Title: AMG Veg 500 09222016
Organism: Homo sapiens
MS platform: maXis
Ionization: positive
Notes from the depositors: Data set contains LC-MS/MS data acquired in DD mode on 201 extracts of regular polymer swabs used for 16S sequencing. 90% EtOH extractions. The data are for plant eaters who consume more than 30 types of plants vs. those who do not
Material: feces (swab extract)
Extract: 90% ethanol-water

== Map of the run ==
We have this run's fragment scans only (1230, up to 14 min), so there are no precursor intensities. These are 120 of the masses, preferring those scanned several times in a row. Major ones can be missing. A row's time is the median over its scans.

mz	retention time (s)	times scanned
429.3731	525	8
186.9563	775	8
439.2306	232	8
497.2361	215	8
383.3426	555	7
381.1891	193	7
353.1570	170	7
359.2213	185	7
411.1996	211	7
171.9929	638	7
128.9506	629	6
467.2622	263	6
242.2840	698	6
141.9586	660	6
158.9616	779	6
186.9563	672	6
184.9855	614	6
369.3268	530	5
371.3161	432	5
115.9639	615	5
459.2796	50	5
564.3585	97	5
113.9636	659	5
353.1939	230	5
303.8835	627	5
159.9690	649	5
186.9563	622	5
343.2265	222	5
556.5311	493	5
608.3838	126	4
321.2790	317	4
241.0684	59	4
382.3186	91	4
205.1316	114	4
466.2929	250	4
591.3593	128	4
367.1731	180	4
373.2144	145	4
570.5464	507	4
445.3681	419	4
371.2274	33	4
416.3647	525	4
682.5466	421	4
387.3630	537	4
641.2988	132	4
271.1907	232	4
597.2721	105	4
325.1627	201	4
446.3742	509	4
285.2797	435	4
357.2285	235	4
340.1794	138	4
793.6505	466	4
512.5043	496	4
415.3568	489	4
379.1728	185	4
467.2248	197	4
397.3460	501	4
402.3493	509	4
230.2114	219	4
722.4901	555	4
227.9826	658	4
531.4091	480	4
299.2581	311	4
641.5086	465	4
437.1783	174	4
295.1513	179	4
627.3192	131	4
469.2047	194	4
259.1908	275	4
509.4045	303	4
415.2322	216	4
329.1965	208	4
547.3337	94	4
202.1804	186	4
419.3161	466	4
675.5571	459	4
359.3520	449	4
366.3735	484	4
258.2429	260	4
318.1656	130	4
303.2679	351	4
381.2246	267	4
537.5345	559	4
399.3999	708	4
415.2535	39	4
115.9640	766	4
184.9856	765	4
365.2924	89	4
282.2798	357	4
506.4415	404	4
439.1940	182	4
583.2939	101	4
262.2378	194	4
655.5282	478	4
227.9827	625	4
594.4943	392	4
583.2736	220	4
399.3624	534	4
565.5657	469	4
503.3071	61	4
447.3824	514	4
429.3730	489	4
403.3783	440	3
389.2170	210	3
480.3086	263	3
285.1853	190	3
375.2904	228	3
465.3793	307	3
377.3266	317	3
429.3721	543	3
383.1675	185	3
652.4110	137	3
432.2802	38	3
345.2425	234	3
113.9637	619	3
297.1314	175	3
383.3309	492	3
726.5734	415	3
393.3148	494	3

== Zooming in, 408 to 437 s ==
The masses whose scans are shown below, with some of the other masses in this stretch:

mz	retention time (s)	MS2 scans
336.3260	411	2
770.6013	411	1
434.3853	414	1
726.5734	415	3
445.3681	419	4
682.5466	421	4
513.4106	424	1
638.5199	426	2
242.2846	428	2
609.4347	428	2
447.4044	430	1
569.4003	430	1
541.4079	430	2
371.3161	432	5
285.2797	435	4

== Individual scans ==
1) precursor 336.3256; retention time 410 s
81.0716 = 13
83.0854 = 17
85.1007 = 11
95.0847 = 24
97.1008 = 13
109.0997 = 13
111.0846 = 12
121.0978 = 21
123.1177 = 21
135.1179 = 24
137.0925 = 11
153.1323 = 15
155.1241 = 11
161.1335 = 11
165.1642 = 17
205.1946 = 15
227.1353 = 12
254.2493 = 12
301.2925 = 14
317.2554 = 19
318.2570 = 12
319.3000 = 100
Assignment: A weak lead: FA 22:2 amide, C22H41NO, [M+H]+.

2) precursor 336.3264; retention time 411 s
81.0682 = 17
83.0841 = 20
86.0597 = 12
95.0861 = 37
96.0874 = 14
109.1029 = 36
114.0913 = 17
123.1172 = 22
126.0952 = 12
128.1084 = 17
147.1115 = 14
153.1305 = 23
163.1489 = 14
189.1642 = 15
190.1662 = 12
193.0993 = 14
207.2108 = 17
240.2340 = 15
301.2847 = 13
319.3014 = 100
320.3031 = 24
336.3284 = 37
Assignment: A weak lead: FA 22:2 amide, C22H41NO, [M+H]+.

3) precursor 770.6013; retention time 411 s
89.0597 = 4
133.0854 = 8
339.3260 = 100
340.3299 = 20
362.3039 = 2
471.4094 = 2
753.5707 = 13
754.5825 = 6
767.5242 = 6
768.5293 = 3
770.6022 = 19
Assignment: Likely formula C40H80O12 ([M+NH4]+, ion C40H84NO12+).
Ranked candidates for C40H80O12 [M+NH4]+:
CCCCCCCCCCCCCCCCCCCC(=O)OCCOCCOCCOCCOCCOCCOCCOCCOCCOCCO (in silico) 14%
CCCCCCCCC=CCCCCCCCCOCCOCCOCCOCCOCCOCCOCCOCCOCCOCCOCCO (in silico) 3%
other 83%
Peaks:
m/z 89.0597 C4H9O2+
m/z 133.0854 C6H13O3+
m/z 339.3260 C22H43O2+
m/z 753.5707 C40H81O12+ loss of NH3
m/z 770.6022 C40H84NO12+ (precursor)

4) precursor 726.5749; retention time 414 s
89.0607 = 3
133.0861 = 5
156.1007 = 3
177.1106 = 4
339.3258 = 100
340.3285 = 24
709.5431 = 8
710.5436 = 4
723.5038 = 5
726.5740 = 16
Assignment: Likely formula C38H76O11 ([M+NH4]+, ion C38H80NO11+).
Ranked candidates for C38H76O11 [M+NH4]+:
CCCCCCCCC=CCCCCCCCCOCCOCCOCCOCCOCCOCCOCCOCCOCCOCCO 23%
CCCCCCCCCCCCCCCCCCCC(=O)OCCOCCOCCOCCOCCOCCOCCOCCOCCO (in silico) 11%
other 66%
Peaks:
m/z 339.3258 C22H43O2+
m/z 709.5431 C38H77O11+ loss of NH3
m/z 726.5740 C38H80NO11+ (precursor)

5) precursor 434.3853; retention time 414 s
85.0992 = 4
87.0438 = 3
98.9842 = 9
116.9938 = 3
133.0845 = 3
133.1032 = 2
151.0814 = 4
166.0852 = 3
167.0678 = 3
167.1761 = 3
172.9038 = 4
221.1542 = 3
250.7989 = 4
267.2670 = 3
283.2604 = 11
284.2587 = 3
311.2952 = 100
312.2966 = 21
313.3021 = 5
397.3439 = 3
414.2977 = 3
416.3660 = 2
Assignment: Ion formula C24H52NO5+; adduct and structure open. Much of the strong signal is not assigned to this ion.

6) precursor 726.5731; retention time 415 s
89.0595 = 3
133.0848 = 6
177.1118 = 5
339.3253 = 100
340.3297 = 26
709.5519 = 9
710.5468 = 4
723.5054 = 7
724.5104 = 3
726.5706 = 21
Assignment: Likely formula C38H76O11 ([M+NH4]+, ion C38H80NO11+).
Ranked candidates for C38H76O11 [M+NH4]+:
CCCCCCCCC=CCCCCCCCCOCCOCCOCCOCCOCCOCCOCCOCCOCCOCCO 23%
CCCCCCCCCCCCCCCCCCCC(=O)OCCOCCOCCOCCOCCOCCOCCOCCOCCO (in silico) 11%
other 66%
Peaks:
m/z 339.3253 C22H43O2+
m/z 726.5706 C38H80NO11+ (precursor)

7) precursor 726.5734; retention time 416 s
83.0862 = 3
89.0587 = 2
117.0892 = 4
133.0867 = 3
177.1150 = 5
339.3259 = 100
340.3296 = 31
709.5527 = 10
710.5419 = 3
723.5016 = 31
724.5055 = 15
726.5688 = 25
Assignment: Likely formula C38H76O11 ([M+NH4]+, ion C38H80NO11+).
Ranked candidates for C38H76O11 [M+NH4]+:
CCCCCCCCC=CCCCCCCCCOCCOCCOCCOCCOCCOCCOCCOCCOCCOCCO 23%
CCCCCCCCCCCCCCCCCCCC(=O)OCCOCCOCCOCCOCCOCCOCCOCCOCCO (in silico) 11%
other 66%
Peaks:
m/z 339.3259 C22H43O2+
m/z 726.5688 C38H80NO11+ (precursor)

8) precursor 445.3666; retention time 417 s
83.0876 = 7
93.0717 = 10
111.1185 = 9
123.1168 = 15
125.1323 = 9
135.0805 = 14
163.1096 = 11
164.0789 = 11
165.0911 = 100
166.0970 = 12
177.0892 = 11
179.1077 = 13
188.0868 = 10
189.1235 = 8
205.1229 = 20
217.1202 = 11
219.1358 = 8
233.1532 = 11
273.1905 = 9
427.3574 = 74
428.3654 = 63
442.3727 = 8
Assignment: Likely formula C29H48O3 ([M+H]+, ion C29H49O3+). Likely class: Prenol lipids.
Peaks:
m/z 123.1168 C9H15+
m/z 125.1323 C9H17+
m/z 135.0805 C9H11O+
m/z 165.0911 C10H13O2+
m/z 179.1077 C11H15O2+
m/z 205.1229 C13H17O2+
m/z 233.1532 C15H21O2+
m/z 427.3574 C29H47O2+ loss of H2O
m/z 428.3654 C29H48O2+•

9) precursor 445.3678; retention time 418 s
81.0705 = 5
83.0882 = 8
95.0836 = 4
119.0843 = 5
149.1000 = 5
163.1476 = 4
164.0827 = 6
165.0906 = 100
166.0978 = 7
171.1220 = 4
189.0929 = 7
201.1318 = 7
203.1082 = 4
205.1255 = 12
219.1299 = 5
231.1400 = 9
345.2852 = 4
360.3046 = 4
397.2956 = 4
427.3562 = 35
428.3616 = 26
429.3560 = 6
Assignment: Ion formula C29H49O3+; adduct and structure open. A better scan would help confirm this.
Peaks:
m/z 81.0705 C6H9+
m/z 163.1476 C12H19+
m/z 165.0906 C10H13O2+
m/z 427.3562 C29H47O2+ loss of H2O

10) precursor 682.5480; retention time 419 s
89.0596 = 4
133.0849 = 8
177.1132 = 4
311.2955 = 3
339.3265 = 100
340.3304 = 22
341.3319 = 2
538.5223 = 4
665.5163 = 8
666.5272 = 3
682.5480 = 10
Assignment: Likely formula C36H72O10 ([M+NH4]+, ion C36H76NO10+).
Ranked candidates for C36H72O10 [M+NH4]+:
CCCCCCCCCCCCCCCCCCCC(=O)OCCOCCOCCOCCOCCOCCOCCOCCO (in silico) 18%
CCCCCCCCC=CCCCCCCCCOCCOCCOCCOCCOCCOCCOCCOCCOCCO 5%
other 77%
Peaks:
m/z 339.3265 C22H43O2+
m/z 538.5223 C34H68NO3+
m/z 665.5163 C36H73O10+ loss of NH3
m/z 682.5480 C36H76NO10+ (precursor)

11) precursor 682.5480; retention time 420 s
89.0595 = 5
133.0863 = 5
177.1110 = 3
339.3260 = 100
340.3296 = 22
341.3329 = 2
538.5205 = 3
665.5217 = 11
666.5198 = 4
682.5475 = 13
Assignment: Likely formula C36H72O10 ([M+NH4]+, ion C36H76NO10+).
Ranked candidates for C36H72O10 [M+NH4]+:
CCCCCCCCCCCCCCCCCCCC(=O)OCCOCCOCCOCCOCCOCCOCCOCCO (in silico) 18%
CCCCCCCCC=CCCCCCCCCOCCOCCOCCOCCOCCOCCOCCOCCOCCO 5%
other 77%
Peaks:
m/z 339.3260 C22H43O2+
m/z 665.5217 C36H73O10+ loss of NH3
m/z 682.5475 C36H76NO10+ (precursor)

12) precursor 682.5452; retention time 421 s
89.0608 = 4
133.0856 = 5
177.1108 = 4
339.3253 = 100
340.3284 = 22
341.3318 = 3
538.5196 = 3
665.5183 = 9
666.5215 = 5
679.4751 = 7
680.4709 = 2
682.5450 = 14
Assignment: Likely formula C36H72O10 ([M+NH4]+, ion C36H76NO10+). This ion alone may not settle the call.
Peaks:
m/z 339.3253 C22H43O2+
m/z 665.5183 C36H73O10+ loss of NH3
m/z 682.5450 C36H76NO10+ (precursor)

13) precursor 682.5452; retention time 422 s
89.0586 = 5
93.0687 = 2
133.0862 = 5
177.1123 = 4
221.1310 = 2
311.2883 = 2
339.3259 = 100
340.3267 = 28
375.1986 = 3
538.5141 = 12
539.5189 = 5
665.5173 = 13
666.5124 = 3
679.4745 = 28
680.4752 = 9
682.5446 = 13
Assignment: Tentative composition C36H76NO10+. This ion alone may not settle the call.
Peaks:
m/z 339.3259 C22H43O2+
m/z 665.5173 C36H73O10+ loss of NH3
m/z 682.5446 C36H76NO10+ (precursor)

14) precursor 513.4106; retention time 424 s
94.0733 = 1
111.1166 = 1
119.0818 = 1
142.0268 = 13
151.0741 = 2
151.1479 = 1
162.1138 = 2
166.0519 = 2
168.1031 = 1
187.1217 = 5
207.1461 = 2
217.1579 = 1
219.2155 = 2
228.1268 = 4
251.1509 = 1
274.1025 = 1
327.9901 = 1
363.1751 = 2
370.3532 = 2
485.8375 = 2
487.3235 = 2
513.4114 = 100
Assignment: By mass alone: 151.1479 C11H19+, 111.1166 C8H15+.

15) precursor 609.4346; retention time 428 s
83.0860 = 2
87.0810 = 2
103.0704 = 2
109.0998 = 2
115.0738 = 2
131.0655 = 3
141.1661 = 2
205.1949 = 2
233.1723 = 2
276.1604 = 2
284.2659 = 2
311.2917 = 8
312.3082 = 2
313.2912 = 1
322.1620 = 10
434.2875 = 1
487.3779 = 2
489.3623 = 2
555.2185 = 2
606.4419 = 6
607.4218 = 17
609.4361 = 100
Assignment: By mass alone: 87.0810 C5H11O+, 83.0860 C6H11+.

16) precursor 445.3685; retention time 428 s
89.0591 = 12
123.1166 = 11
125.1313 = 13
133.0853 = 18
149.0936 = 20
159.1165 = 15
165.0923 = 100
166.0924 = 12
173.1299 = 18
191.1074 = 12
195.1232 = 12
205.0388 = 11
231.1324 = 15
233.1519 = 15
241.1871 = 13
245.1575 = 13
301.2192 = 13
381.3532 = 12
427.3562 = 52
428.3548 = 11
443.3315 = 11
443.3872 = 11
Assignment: Tentative composition C29H49O3+.

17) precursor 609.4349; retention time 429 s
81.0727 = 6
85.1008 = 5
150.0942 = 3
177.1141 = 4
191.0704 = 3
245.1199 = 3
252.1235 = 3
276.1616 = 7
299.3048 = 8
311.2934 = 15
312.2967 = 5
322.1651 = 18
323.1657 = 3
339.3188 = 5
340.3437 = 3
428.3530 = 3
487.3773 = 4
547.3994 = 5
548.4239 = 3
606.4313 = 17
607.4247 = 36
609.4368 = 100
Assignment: By mass alone: 85.1008 C6H13+.

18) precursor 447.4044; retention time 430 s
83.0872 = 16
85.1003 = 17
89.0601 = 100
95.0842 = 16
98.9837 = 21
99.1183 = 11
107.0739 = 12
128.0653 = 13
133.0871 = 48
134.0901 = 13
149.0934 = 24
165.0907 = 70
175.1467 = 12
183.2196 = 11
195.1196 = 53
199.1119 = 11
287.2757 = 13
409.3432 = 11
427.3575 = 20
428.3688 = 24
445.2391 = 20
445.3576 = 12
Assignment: Tentative composition C26H55O5+.

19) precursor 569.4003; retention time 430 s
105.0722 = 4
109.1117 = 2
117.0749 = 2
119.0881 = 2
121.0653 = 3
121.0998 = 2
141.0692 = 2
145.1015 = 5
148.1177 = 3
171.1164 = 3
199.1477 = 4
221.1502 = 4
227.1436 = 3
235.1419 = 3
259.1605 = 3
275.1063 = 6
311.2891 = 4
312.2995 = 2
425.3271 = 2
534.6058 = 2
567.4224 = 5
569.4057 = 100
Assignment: Tentative composition C30H58NaO8+. This ion alone may not settle the call.

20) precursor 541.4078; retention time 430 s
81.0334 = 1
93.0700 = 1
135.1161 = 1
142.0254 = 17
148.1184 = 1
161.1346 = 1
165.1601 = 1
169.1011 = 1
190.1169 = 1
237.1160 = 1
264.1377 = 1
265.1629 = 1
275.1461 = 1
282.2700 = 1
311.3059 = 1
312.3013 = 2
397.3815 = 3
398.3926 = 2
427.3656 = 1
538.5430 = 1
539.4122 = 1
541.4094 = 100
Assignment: By mass alone: 169.1011 C13H13+, 135.1161 C10H15+.

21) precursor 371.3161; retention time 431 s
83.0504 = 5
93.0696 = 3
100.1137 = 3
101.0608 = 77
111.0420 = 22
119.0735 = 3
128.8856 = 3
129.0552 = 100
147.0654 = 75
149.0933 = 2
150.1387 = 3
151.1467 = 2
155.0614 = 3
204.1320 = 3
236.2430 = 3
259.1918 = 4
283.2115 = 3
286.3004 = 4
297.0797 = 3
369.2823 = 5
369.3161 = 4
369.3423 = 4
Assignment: [M+H]+ of C22H42O4, probably Di(2-ethylhexyl) adipate, CCCCC(CC)COC(=O)CCCCC(=O)OCC(CC)CCCC. Likely class: Fatty Acyls.
Ranked candidates for C22H42O4 [M+H]+:
Di(2-ethylhexyl) adipate, CCCCC(CC)COC(=O)CCCCC(=O)OCC(CC)CCCC 82%
other 18%
Peaks:
m/z 129.0552 C6H9O3+
m/z 147.0654 C6H11O4+

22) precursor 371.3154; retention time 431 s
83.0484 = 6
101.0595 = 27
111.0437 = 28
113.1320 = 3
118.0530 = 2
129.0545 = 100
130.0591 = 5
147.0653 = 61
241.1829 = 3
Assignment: [M+H]+ of C22H42O4. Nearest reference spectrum Di(2-ethylhexyl) adipate, C(CC)CC(CC)COC(=O)CCCCC(=O)OCC(CC)CCCC; the fit is partial, so an isomer is as likely. (Lipids and lipid-like molecules > Fatty Acyls).
Peaks:
m/z 101.0595 C5H9O2+
m/z 111.0437 C6H7O2+
m/z 129.0545 C6H9O3+
m/z 147.0653 C6H11O4+

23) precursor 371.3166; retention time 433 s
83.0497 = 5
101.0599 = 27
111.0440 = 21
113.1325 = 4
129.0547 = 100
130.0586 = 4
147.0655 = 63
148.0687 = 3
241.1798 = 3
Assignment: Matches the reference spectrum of Di(2-ethylhexyl) adipate. Formula C22H42O4, ion [M+H]+, structure CCCCC(CC)COC(=O)CCCCC(=O)OCC(CC)CCCC. Compound class: Lipids and lipid-like molecules > Fatty Acyls.
Peaks:
m/z 101.0599 C5H9O2+
m/z 111.0440 C6H7O2+
m/z 129.0547 C6H9O3+
m/z 147.0655 C6H11O4+
m/z 241.1798 C14H25O3+ from *C(=O)CCCCC(=O)OCC(CC)CCCC

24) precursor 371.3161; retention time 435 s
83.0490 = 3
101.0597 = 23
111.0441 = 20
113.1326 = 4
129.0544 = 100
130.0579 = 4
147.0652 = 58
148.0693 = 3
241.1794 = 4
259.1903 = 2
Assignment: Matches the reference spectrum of Di(2-ethylhexyl) adipate. Formula C22H42O4, ion [M+H]+, structure CCCCC(CC)COC(=O)CCCCC(=O)OCC(CC)CCCC. Compound class: Lipids and lipid-like molecules > Fatty Acyls.
Peaks:
m/z 101.0597 C5H9O2+
m/z 111.0441 C6H7O2+
m/z 129.0544 C6H9O3+
m/z 147.0652 C6H11O4+
m/z 241.1794 C14H25O3+ from *C(=O)CCCCC(=O)OCC(CC)CCCC
m/z 259.1903 C14H27O4+ from *OC(=O)CCCCC(=O)OCC(CC)CCCC

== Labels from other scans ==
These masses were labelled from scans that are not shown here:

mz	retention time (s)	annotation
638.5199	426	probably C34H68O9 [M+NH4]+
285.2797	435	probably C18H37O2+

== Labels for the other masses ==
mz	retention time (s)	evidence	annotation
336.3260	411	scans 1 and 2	tentatively FA 22:2 amide, C22H41NO [M+H]+, usually a lab contaminant
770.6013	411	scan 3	probably C40H80O12 [M+NH4]+
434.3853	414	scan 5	probably C24H52NO5+ (the spectrum may be mixed), in a PEG-type series, so probably a contaminant
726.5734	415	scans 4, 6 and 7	probably C38H76O11 [M+NH4]+
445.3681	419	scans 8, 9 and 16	probably C29H48O3 [M+H]+
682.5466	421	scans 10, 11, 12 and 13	probably C36H72O10 [M+NH4]+
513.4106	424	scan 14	unlabelled
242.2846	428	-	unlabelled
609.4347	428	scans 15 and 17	unlabelled
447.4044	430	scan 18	tentatively C26H55O5+
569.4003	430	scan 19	tentatively C30H58NaO8+
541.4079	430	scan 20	unlabelled
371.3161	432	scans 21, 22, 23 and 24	likely Di(2-ethylhexyl) adipate, C22H42O4 [M+H]+, usually a lab contaminant